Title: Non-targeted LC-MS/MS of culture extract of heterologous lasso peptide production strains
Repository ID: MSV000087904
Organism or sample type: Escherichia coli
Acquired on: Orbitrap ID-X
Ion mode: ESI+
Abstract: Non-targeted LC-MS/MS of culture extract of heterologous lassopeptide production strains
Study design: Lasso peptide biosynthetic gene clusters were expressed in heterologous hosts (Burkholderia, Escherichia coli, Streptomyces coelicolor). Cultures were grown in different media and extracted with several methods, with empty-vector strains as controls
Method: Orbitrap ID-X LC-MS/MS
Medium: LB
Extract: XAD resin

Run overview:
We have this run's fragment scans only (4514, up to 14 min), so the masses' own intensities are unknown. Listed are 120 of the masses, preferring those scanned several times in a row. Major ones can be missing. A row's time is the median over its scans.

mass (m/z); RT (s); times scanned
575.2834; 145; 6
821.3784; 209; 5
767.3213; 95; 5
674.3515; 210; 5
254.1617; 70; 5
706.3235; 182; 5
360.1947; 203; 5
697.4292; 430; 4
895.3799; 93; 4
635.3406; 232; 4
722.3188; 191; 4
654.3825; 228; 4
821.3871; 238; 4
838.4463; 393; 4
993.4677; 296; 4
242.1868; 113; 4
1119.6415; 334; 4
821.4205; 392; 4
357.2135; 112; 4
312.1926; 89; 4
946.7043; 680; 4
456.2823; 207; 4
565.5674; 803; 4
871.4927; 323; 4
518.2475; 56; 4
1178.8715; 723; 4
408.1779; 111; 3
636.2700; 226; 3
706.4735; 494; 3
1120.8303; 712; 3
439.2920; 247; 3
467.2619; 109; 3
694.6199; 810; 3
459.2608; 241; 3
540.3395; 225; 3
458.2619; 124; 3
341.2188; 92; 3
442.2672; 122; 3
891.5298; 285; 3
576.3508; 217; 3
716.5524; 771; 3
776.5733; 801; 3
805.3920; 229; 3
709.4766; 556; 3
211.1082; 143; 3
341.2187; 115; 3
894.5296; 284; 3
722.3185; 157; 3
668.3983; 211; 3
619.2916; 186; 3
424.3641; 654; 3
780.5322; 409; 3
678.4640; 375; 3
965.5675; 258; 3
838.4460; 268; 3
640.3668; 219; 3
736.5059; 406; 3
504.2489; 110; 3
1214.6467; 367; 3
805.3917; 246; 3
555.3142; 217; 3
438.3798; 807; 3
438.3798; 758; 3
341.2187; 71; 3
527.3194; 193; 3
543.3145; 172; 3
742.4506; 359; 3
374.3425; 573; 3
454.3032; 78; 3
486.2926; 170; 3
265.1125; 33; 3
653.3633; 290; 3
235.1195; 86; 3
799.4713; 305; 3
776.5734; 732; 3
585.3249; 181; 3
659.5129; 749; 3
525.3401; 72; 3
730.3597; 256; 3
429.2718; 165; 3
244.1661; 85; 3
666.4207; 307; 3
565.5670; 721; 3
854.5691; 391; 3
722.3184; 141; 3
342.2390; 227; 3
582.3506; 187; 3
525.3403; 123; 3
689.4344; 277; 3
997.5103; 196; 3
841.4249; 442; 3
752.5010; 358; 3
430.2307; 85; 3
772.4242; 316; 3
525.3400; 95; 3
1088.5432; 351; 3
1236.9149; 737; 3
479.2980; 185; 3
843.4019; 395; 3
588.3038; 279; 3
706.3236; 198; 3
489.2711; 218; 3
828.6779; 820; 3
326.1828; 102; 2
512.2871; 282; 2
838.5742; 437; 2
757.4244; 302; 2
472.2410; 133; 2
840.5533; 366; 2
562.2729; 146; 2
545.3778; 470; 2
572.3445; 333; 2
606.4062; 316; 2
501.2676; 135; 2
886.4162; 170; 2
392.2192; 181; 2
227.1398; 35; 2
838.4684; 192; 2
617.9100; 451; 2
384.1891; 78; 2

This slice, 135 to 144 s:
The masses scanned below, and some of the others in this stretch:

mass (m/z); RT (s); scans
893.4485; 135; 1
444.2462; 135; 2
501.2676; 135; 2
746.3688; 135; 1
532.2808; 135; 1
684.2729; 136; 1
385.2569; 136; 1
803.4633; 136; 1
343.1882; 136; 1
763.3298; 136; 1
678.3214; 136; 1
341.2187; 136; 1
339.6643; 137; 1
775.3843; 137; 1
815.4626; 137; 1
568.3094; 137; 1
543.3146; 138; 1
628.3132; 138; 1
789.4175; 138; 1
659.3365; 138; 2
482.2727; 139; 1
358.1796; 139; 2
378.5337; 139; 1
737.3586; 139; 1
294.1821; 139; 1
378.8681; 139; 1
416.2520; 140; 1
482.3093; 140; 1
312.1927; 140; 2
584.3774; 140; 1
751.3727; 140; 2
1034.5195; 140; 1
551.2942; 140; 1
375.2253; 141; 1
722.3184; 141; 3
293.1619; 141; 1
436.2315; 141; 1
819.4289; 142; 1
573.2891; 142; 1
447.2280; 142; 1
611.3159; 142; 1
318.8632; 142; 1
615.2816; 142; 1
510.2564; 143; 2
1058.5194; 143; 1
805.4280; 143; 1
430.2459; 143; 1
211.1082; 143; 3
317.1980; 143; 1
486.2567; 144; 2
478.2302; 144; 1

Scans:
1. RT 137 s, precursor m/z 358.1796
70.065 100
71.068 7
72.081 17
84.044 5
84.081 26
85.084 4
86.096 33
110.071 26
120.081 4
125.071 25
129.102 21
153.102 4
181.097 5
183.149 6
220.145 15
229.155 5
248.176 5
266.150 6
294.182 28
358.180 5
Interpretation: The ion is C16H28N3O4S+. Another ion of the same compound would help confirm this. Confidence 0.94.
Peak assignments:
- 358.180 = C16H28N3O4S+ (precursor)
- 294.182 = C15H24N3O3+ (CH4OS lost)
- 266.150 = C13H20N3O3+ (C3H8OS lost)
- 248.176 = C14H22N3O+
- 229.155 = C11H21N2O3+
- 220.145 = C12H18N3O+
- 183.149 = C10H19N2O+
- 181.097 = C9H13N2O2+
- 153.102 = C8H13N2O+
- 129.102 = C6H13N2O+
- 125.071 = C6H9N2O+
- 120.081 = C8H10N+
- 110.071 = C5H8N3+
- 86.096 = C5H12N+
- 84.081 = C5H10N+
- 84.044 = C4H6NO+
- 72.081 = C4H10N+
- 70.065 = C4H8N+

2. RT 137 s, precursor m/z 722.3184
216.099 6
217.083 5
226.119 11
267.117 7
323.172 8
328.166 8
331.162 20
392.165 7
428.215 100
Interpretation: Ion formula probably C32H48N7O10S+. Confidence 0.67.
Ranked candidates for C32H47N7O10S [M+H]+:
- CS(=O)CCC(N)C(=O)NC(Cc1ccccc1)C(=O)N1CCCC1C(=O)N1CCCC1C(=O)NC(CCC(N)=O)C(=O)NC(CO)C(=O)O (in silico) (10%)
- not listed (90%)
Peak assignments:
- 428.215 = C18H30N5O7+
- 331.162 = C13H23N4O6+
- 323.172 = C15H23N4O4+
- 226.119 = C10H16N3O3+

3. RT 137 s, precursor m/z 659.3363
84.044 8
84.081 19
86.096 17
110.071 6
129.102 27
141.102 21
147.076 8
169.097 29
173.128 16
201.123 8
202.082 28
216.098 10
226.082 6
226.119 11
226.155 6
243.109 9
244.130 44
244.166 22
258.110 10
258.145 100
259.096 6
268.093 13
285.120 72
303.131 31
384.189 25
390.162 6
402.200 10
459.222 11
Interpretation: Likely formula C27H46N8O11 ([M+H]+, ion C27H47N8O11+). A better scan would help confirm this. Confidence 0.74.
Ranked candidates for C27H46N8O11 [M+H]+:
- CCC(C)C(N)C(=O)NCC(=O)NC(C(=O)NC(CC(N)=O)C(=O)NC(CCC(N)=O)C(=O)NC(CCC(=O)O)C(=O)O)C(C)C (in silico) (12%)
- not listed (88%)
Peak assignments:
- 390.162 = C14H24N5O8+
- 384.189 = C16H26N5O6+
- 268.093 = C11H14N3O5+
- 259.096 = C15H15O4+
- 258.110 = C11H12N7O+
- 244.166 = C11H22N3O3+
- 226.155 = C11H20N3O2+
- 226.119 = C10H16N3O3+
- 226.082 = C9H12N3O4+
- 216.098 = C8H14N3O4+
- 202.082 = C7H12N3O4+
- 201.123 = C9H17N2O3+
- 173.128 = C8H17N2O2+
- 169.097 = C8H13N2O2+
- 147.076 = C5H11N2O3+
- 141.102 = C7H13N2O+
- 129.102 = C6H13N2O+
- 110.071 = C5H8N3+
- 86.096 = C5H12N+
- 84.081 = C5H10N+
- 84.044 = C4H6NO+

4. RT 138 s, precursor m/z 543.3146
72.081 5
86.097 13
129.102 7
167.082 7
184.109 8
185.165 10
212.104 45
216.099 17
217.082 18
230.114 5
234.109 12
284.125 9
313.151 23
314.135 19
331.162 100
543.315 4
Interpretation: Likely formula C24H42N6O8 ([M+H]+, ion C24H43N6O8+). Confidence 1.00. Class: Polypeptides.
Peak assignments:
- 543.315 = C24H43N6O8+ (precursor)
- 331.162 = C13H23N4O6+
- 314.135 = C13H20N3O6+
- 313.151 = C13H21N4O5+
- 284.125 = C12H18N3O5+
- 234.109 = C8H16N3O5+
- 230.114 = C9H16N3O4+
- 216.099 = C8H14N3O4+
- 212.104 = C9H14N3O3+
- 185.165 = C10H21N2O+
- 184.109 = C8H14N3O2+
- 167.082 = C8H11N2O2+
- 129.102 = C6H13N2O+
- 86.097 = C5H12N+
- 72.081 = C4H10N+

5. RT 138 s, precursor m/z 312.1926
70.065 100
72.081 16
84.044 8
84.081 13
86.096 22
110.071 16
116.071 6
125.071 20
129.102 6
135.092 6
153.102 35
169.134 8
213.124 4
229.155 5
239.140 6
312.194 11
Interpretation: Likely formula C15H25N3O4 ([M+H]+, ion C15H26N3O4+). Confidence 0.95. Class: Carboxylic acids and derivatives.
Peak assignments:
- 312.194 = C15H26N3O4+ (precursor)
- 239.140 = C12H19N2O3+ (C3H7NO lost)
- 229.155 = C11H21N2O3+ (C4H5NO lost)
- 213.124 = C10H17N2O3+ (C5H9NO lost)
- 169.134 = C9H17N2O+
- 153.102 = C8H13N2O+
- 135.092 = C8H11N2+
- 129.102 = C6H13N2O+
- 125.071 = C6H9N2O+
- 116.071 = C5H10NO2+
- 110.071 = C5H8N3+
- 86.096 = C5H12N+
- 84.081 = C5H10N+
- 84.044 = C4H6NO+
- 72.081 = C4H10N+
- 70.065 = C4H8N+

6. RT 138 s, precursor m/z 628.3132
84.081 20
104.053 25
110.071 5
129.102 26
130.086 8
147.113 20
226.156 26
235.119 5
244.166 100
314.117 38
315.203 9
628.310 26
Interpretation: Likely formula C27H45N7O8S ([M+H]+, ion C27H46N7O8S+). Confidence 0.95. Class: Polypeptides.
Ranked candidates for C27H45N7O8S [M+H]+:
- CSCCC(NC(=O)C(C)NC(=O)C1CCC(=O)N1)C(=O)NC(C)C(=O)N1CCCC1C(=O)NC(CCCCN)C(=O)O (in silico) (20%)
- not listed (80%)
Peak assignments:
- 628.310 = C27H46N7O8S+ (precursor)
- 315.203 = C14H27N4O4+
- 244.166 = C11H22N3O3+
- 235.119 = C11H15N4O2+
- 226.156 = C11H20N3O2+
- 147.113 = C6H15N2O2+
- 130.086 = C6H12NO2+
- 129.102 = C6H13N2O+
- 110.071 = C5H8N3+
- 104.053 = C4H10NS+
- 84.081 = C5H10N+

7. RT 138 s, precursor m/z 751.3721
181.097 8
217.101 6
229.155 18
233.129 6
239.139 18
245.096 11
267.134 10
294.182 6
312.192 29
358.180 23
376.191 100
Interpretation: Possibly a dimer of the ion at 376.191. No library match. Formula candidates: C30H59N2O19+, score 0.13.

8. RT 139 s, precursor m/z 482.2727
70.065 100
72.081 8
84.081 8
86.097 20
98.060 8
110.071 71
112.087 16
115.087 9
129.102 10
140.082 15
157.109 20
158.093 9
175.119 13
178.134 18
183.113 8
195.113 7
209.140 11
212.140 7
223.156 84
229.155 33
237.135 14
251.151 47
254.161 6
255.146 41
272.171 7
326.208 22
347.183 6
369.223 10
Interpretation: Likely formula C21H35N7O6 ([M+H]+, ion C21H36N7O6+). Confidence 0.78. Class: Polypeptides. A better scan would help confirm this.
Peak assignments:
- 347.183 = C16H23N6O3+
- 326.208 = C16H28N3O4+
- 272.171 = C11H22N5O3+
- 255.146 = C11H19N4O3+
- 251.151 = C12H19N4O2+
- 237.135 = C11H17N4O2+
- 229.155 = C11H21N2O3+
- 223.156 = C11H19N4O+
- 212.140 = C10H18N3O2+
- 209.140 = C10H17N4O+
- 195.113 = C10H15N2O2+
- 183.113 = C9H15N2O2+
- 178.134 = C10H16N3+
- 175.119 = C6H15N4O2+
- 158.093 = C6H12N3O2+
- 157.109 = C6H13N4O+
- 140.082 = C6H10N3O+
- 129.102 = C6H13N2O+
- 115.087 = C5H11N2O+
- 112.087 = C5H10N3+
- 110.071 = C5H8N3+
- 98.060 = C5H8NO+
- 86.097 = C5H12N+
- 84.081 = C5H10N+
- 72.081 = C4H10N+
- 70.065 = C4H8N+

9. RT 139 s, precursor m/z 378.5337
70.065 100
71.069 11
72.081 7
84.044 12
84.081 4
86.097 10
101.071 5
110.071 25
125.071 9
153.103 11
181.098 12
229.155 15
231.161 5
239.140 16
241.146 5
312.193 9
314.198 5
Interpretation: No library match. No formula scored well. Fragments with one fitting formula: 153.103 C8H13N2O+, 125.071 C6H9N2O+, 110.071 C5H8N3+, 86.097 C5H12N+, 84.044 C4H6NO+, 72.081 C4H10N+, 70.065 C4H8N+. Often a marker: 110.071 (histidine immonium), 70.065 (proline immonium); isomers are possible.

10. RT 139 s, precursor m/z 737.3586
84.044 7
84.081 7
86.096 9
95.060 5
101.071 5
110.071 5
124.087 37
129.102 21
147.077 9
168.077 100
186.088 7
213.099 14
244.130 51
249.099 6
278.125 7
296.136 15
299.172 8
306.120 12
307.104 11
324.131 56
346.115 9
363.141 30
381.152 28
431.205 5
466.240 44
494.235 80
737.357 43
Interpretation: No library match. No formula scored well. Fragments with one fitting formula: 168.077 C7H10N3O2+, 147.077 C5H11N2O3+, 129.102 C6H13N2O+, 124.087 C6H10N3+, 110.071 C5H8N3+, 101.071 C4H9N2O+, 95.060 C5H7N2+, 86.096 C5H12N+, 84.081 C5H10N+, 84.044 C4H6NO+.

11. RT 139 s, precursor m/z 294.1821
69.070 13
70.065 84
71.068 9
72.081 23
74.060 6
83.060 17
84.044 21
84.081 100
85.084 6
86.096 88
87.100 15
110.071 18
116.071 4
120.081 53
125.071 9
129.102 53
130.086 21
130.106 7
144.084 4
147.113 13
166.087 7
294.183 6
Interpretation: Elutes with scan 5, and the two masses fit one molecule, C15H25N3O4, as [M+H]+ there and [M+H-H2O]+ here. That would make the ion C15H24N3O3+.
Peak assignments:
- 294.183 = C15H24N3O3+ (precursor)
- 166.087 = C9H12NO2+
- 147.113 = C6H15N2O2+
- 130.086 = C6H12NO2+
- 129.102 = C6H13N2O+
- 125.071 = C6H9N2O+
- 120.081 = C8H10N+
- 116.071 = C5H10NO2+
- 110.071 = C5H8N3+
- 86.096 = C5H12N+
- 84.081 = C5H10N+
- 84.044 = C4H6NO+
- 83.060 = C4H7N2+
- 74.060 = C3H8NO+
- 72.081 = C4H10N+
- 70.065 = C4H8N+
- 69.070 = C5H9+

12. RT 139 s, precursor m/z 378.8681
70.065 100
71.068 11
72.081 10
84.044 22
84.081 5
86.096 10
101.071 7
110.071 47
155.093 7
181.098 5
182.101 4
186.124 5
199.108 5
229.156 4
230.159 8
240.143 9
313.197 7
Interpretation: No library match. No formula scored well. Fragments with one fitting formula: 155.093 C6H11N4O+, 110.071 C5H8N3+, 101.071 C4H9N2O+, 86.096 C5H12N+, 84.081 C5H10N+, 84.044 C4H6NO+, 72.081 C4H10N+, 70.065 C4H8N+. Often a marker: 110.071 (histidine immonium), 84.044 (glutamate or glutamine fragment), 70.065 (proline immonium); isomers are possible.

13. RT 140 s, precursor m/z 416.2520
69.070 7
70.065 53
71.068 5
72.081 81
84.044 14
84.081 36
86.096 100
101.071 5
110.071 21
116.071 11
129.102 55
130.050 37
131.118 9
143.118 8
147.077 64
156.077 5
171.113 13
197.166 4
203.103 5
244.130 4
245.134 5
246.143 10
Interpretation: Likely formula C18H33N5O6 ([M+H]+, ion C18H34N5O6+). Confidence 0.89.
Peak assignments:
- 203.103 = C8H15N2O4+
- 197.166 = C11H21N2O+
- 171.113 = C8H15N2O2+
- 156.077 = C6H10N3O2+
- 147.077 = C5H11N2O3+
- 143.118 = C7H15N2O+
- 131.118 = C6H15N2O+
- 130.050 = C5H8NO3+
- 129.102 = C6H13N2O+
- 116.071 = C5H10NO2+
- 110.071 = C5H8N3+
- 101.071 = C4H9N2O+
- 86.096 = C5H12N+
- 84.081 = C5H10N+
- 84.044 = C4H6NO+
- 72.081 = C4H10N+
- 70.065 = C4H8N+
- 69.070 = C5H9+

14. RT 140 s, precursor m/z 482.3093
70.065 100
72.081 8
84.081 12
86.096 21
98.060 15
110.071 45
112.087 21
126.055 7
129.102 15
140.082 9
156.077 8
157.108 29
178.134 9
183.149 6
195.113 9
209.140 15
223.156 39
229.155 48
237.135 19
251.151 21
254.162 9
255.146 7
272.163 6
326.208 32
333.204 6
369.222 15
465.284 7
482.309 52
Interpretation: Likely formula C22H39N7O5 ([M+H]+, ion C22H40N7O5+). Confidence 0.99. Class: Polypeptides.
Peak assignments:
- 482.309 = C22H40N7O5+ (precursor)
- 465.284 = C22H37N6O5+ (NH3 lost)
- 333.204 = C16H25N6O2+
- 326.208 = C16H28N3O4+
- 255.146 = C11H19N4O3+
- 254.162 = C11H20N5O2+
- 251.151 = C12H19N4O2+
- 237.135 = C11H17N4O2+
- 229.155 = C11H21N2O3+
- 223.156 = C11H19N4O+
- 209.140 = C10H17N4O+
- 195.113 = C10H15N2O2+
- 183.149 = C10H19N2O+
- 178.134 = C10H16N3+
- 157.108 = C6H13N4O+
- 156.077 = C6H10N3O2+
- 140.082 = C6H10N3O+
- 129.102 = C6H13N2O+
- 126.055 = C6H8NO2+
- 112.087 = C5H10N3+
- 110.071 = C5H8N3+
- 98.060 = C5H8NO+
- 86.096 = C5H12N+
- 84.081 = C5H10N+
- 72.081 = C4H10N+
- 70.065 = C4H8N+

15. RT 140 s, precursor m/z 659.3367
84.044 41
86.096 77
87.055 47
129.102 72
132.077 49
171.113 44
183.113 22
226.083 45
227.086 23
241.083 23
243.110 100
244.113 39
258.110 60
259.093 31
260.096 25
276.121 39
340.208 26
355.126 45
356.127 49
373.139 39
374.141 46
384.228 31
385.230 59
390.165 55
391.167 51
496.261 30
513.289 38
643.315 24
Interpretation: Likely formula C27H46N8O11 ([M+H]+, ion C27H47N8O11+). A better scan would help confirm this. Confidence 0.80.
Ranked candidates for C27H46N8O11 [M+H]+:
- CCC(C)C(N)C(=O)NCC(=O)NC(C(=O)NC(CC(N)=O)C(=O)NC(CCC(N)=O)C(=O)NC(CCC(=O)O)C(=O)O)C(C)C (in silico) (12%)
- not listed (88%)
Peak assignments:
- 643.315 = C27H45N7O11+•
- 513.289 = C19H41N6O10+
- 496.261 = C19H38N5O10+
- 384.228 = C22H30N3O3+
- 276.121 = C11H14N7O2+
- 227.086 = C18H11+
- 183.113 = C9H15N2O2+
- 171.113 = C8H15N2O2+
- 132.077 = C4H10N3O2+
- 129.102 = C6H13N2O+
- 87.055 = C3H7N2O+
- 86.096 = C5H12N+
- 84.044 = C4H6NO+

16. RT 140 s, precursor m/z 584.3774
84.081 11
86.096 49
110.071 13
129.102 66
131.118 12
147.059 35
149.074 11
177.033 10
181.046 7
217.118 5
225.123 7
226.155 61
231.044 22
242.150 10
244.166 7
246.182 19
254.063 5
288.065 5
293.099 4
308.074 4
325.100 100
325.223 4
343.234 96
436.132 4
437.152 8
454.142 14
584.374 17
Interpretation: Ion formula probably C27H50N7O7+. Confidence 0.56.
Peak assignments:
- 584.374 = C27H50N7O7+ (precursor)
- 343.234 = C16H31N4O4+
- 308.074 = C10H10N7O5+
- 293.099 = C11H13N6O4+
- 288.065 = C18H10NO3+
- 254.063 = C7H8N7O4+
- 246.182 = C11H24N3O3+
- 244.166 = C11H22N3O3+
- 242.150 = C11H20N3O3+
- 226.155 = C11H20N3O2+
- 225.123 = C11H17N2O3+
- 217.118 = C9H17N2O4+
- 131.118 = C6H15N2O+
- 129.102 = C6H13N2O+
- 110.071 = C5H8N3+
- 86.096 = C5H12N+
- 84.081 = C5H10N+

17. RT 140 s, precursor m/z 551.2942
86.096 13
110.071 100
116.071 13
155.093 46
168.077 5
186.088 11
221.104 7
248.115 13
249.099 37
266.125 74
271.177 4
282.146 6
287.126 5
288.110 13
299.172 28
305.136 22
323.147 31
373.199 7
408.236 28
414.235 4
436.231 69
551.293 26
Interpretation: Likely formula C24H38N8O7 ([M+H]+, ion C24H39N8O7+). Confidence 1.00. Class: Polypeptides.
Ranked candidates for C24H38N8O7 [M+H]+:
- CCC(C)C(NC(=O)CNC(=O)C(CCC(N)=O)NC(=O)C(N)Cc1cnc[nH]1)C(=O)N1CCCC1C(=O)O (in silico) (7%)
- CC(C)CC(NC(=O)CNC(=O)C(CCC(N)=O)NC(=O)C(N)Cc1cnc[nH]1)C(=O)N1CCCC1C(=O)O (in silico) (5%)
- not listed (88%)
Peak assignments:
- 551.293 = C24H39N8O7+ (precursor)
- 436.231 = C19H30N7O5+
- 414.235 = C18H32N5O6+
- 408.236 = C18H30N7O4+
- 323.147 = C13H19N6O4+
- 305.136 = C13H17N6O3+
- 288.110 = C13H14N5O3+
- 287.126 = C13H15N6O2+
- 271.177 = C12H23N4O3+
- 266.125 = C11H16N5O3+
- 249.099 = C11H13N4O3+
- 248.115 = C11H14N5O2+
- 221.104 = C10H13N4O2+
- 186.088 = C7H12N3O3+
- 168.077 = C7H10N3O2+
- 155.093 = C6H11N4O+
- 116.071 = C5H10NO2+
- 110.071 = C5H8N3+
- 86.096 = C5H12N+

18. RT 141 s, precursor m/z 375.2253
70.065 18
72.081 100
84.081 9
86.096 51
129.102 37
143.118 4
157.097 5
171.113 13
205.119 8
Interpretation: The ion is C16H31N4O6+. Confidence 0.90.
Peak assignments:
- 205.119 = C8H17N2O4+
- 171.113 = C8H15N2O2+
- 157.097 = C7H13N2O2+
- 143.118 = C7H15N2O+
- 129.102 = C6H13N2O+
- 86.096 = C5H12N+
- 84.081 = C5H10N+
- 72.081 = C4H10N+
- 70.065 = C4H8N+

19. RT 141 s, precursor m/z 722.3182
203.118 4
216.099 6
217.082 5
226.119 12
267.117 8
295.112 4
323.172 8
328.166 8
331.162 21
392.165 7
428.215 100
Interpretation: Ion formula probably C32H48N7O10S+. Confidence 0.67.
Ranked candidates for C32H47N7O10S [M+H]+:
- CS(=O)CCC(N)C(=O)NC(Cc1ccccc1)C(=O)N1CCCC1C(=O)N1CCCC1C(=O)NC(CCC(N)=O)C(=O)NC(CO)C(=O)O (in silico) (10%)
- not listed (90%)
Peak assignments:
- 428.215 = C18H30N5O7+
- 331.162 = C13H23N4O6+
- 323.172 = C15H23N4O4+
- 226.119 = C10H16N3O3+
- 203.118 = C12H15N2O+

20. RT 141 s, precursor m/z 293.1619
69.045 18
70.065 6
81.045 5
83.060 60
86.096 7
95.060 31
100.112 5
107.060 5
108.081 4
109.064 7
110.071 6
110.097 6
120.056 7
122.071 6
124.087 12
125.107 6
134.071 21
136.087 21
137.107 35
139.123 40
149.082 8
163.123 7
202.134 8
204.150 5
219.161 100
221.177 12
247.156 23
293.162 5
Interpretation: The ion is C14H21N4O3+. Confidence 0.99. Class: Carboxylic acids and derivatives.
Ranked candidates for C14H20N4O3 [M+H]+:
- CC(C)CC1NC=CN(C(Cc2cnc[nH]2)C(=O)O)C1=O (in silico) (10%)
- not listed (90%)
Peak assignments:
- 293.162 = C14H21N4O3+ (precursor)
- 247.156 = C13H19N4O+ (CH2O2 lost)
- 221.177 = C12H21N4+ (C2O3 lost)
- 219.161 = C12H19N4+ (C2H2O3 lost)
- 204.150 = C12H18N3+ (C2H3NO3 lost)
- 202.134 = C12H16N3+ (C2H5NO3 lost)
- 163.123 = C10H15N2+
- 149.082 = C7H9N4+
- 139.123 = C8H15N2+
- 137.107 = C8H13N2+
- 136.087 = C7H10N3+
- 134.071 = C7H8N3+
- 125.107 = C7H13N2+
- 124.087 = C6H10N3+
- 122.071 = C6H8N3+
- 120.056 = C6H6N3+
- 110.097 = C7H12N+
- 110.071 = C5H8N3+
- 108.081 = C7H10N+
- 107.060 = C6H7N2+
- 100.112 = C6H14N+
- 95.060 = C5H7N2+
- 86.096 = C5H12N+
- 83.060 = C4H7N2+
- 81.045 = C4H5N2+
- 70.065 = C4H8N+
- 69.045 = C3H5N2+

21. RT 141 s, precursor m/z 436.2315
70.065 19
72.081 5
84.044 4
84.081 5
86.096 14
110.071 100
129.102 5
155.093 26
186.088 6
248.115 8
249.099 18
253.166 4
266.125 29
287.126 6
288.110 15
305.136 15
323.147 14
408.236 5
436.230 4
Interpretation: Likely formula C19H29N7O5 ([M+H]+, ion C19H30N7O5+). Confidence 0.96.
Peak assignments:
- 436.230 = C19H30N7O5+ (precursor)
- 408.236 = C18H30N7O4+ (CO lost)
- 323.147 = C13H19N6O4+
- 305.136 = C13H17N6O3+
- 288.110 = C13H14N5O3+
- 287.126 = C13H15N6O2+
- 266.125 = C11H16N5O3+
- 253.166 = C12H21N4O2+
- 249.099 = C11H13N4O3+
- 248.115 = C11H14N5O2+
- 186.088 = C7H12N3O3+
- 155.093 = C6H11N4O+
- 129.102 = C6H13N2O+
- 110.071 = C5H8N3+
- 86.096 = C5H12N+
- 84.081 = C5H10N+
- 84.044 = C4H6NO+
- 72.081 = C4H10N+
- 70.065 = C4H8N+

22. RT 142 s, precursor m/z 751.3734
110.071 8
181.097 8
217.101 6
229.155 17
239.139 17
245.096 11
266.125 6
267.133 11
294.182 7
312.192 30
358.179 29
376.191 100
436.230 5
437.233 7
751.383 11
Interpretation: Ion formula probably C32H59N6O10S2+. Another ion of the same compound would help confirm this. Confidence 0.58.
Peak assignments:
- 312.192 = C15H26N3O4+
- 294.182 = C15H24N3O3+
- 239.139 = C12H19N2O3+
- 229.155 = C11H21N2O3+
- 181.097 = C9H13N2O2+
- 110.071 = C5H8N3+

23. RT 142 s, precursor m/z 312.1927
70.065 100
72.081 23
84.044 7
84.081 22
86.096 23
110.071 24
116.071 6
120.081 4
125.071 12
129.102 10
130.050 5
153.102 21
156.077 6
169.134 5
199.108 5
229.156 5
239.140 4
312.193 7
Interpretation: Likely formula C15H25N3O4 ([M+H]+, ion C15H26N3O4+). Confidence 0.92.
Peak assignments:
- 312.193 = C15H26N3O4+ (precursor)
- 239.140 = C12H19N2O3+ (C3H7NO lost)
- 229.156 = C11H21N2O3+ (C4H5NO lost)
- 199.108 = C9H15N2O3+
- 169.134 = C9H17N2O+
- 156.077 = C6H10N3O2+
- 153.102 = C8H13N2O+
- 130.050 = C5H8NO3+
- 129.102 = C6H13N2O+
- 125.071 = C6H9N2O+
- 120.081 = C8H10N+
- 116.071 = C5H10NO2+
- 110.071 = C5H8N3+
- 86.096 = C5H12N+
- 84.081 = C5H10N+
- 84.044 = C4H6NO+
- 72.081 = C4H10N+
- 70.065 = C4H8N+

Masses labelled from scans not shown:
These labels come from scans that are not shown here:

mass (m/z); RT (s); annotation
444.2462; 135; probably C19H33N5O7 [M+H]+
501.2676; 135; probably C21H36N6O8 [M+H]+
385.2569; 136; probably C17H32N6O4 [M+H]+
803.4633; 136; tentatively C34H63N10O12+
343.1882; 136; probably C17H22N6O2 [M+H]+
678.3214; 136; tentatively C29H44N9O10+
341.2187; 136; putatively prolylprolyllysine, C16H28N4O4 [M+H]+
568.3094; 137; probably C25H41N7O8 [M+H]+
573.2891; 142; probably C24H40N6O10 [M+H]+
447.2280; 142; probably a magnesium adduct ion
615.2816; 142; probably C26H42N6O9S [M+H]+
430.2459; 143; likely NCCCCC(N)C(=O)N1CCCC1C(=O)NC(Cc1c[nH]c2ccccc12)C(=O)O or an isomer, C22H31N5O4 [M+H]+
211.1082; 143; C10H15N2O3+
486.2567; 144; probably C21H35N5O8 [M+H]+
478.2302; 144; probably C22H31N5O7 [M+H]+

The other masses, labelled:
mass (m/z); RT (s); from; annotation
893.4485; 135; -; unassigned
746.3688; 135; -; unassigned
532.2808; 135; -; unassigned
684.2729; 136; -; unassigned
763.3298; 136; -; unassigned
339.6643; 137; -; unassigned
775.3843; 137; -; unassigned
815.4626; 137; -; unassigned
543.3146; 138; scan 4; probably C24H42N6O8 [M+H]+
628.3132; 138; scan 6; probably C27H45N7O8S [M+H]+
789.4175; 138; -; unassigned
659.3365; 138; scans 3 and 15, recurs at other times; probably C27H46N8O11 [M+H]+ (perhaps background, or a peak's tail)
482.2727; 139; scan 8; probably C21H35N7O6 [M+H]+
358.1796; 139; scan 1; probably C16H28N3O4S+
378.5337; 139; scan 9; unassigned
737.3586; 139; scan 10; unassigned
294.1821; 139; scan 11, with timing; probably [M+H-H2O]+ of the molecule that gives 312.1927 (C15H25N3O4)
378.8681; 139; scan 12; unassigned
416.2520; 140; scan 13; probably C18H33N5O6 [M+H]+
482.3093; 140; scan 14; probably C22H39N7O5 [M+H]+
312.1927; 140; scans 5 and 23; probably C15H25N3O4 [M+H]+
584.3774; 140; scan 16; tentatively C27H50N7O7+
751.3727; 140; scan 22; tentatively C32H59N6O10S2+
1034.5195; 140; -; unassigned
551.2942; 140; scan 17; probably C24H38N8O7 [M+H]+
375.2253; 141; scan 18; C16H31N4O6+
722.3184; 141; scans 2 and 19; tentatively C32H48N7O10S+
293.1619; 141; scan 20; C14H21N4O3+
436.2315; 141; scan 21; probably C19H29N7O5 [M+H]+
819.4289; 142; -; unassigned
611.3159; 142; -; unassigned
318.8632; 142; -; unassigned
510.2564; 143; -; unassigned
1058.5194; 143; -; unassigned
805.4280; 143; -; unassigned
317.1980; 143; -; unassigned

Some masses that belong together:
- At 140 s, 2 masses probably come from one molecule, C15H25N3O4: 312.1927 [M+H]+ and 294.1821 [M+H-H2O]+.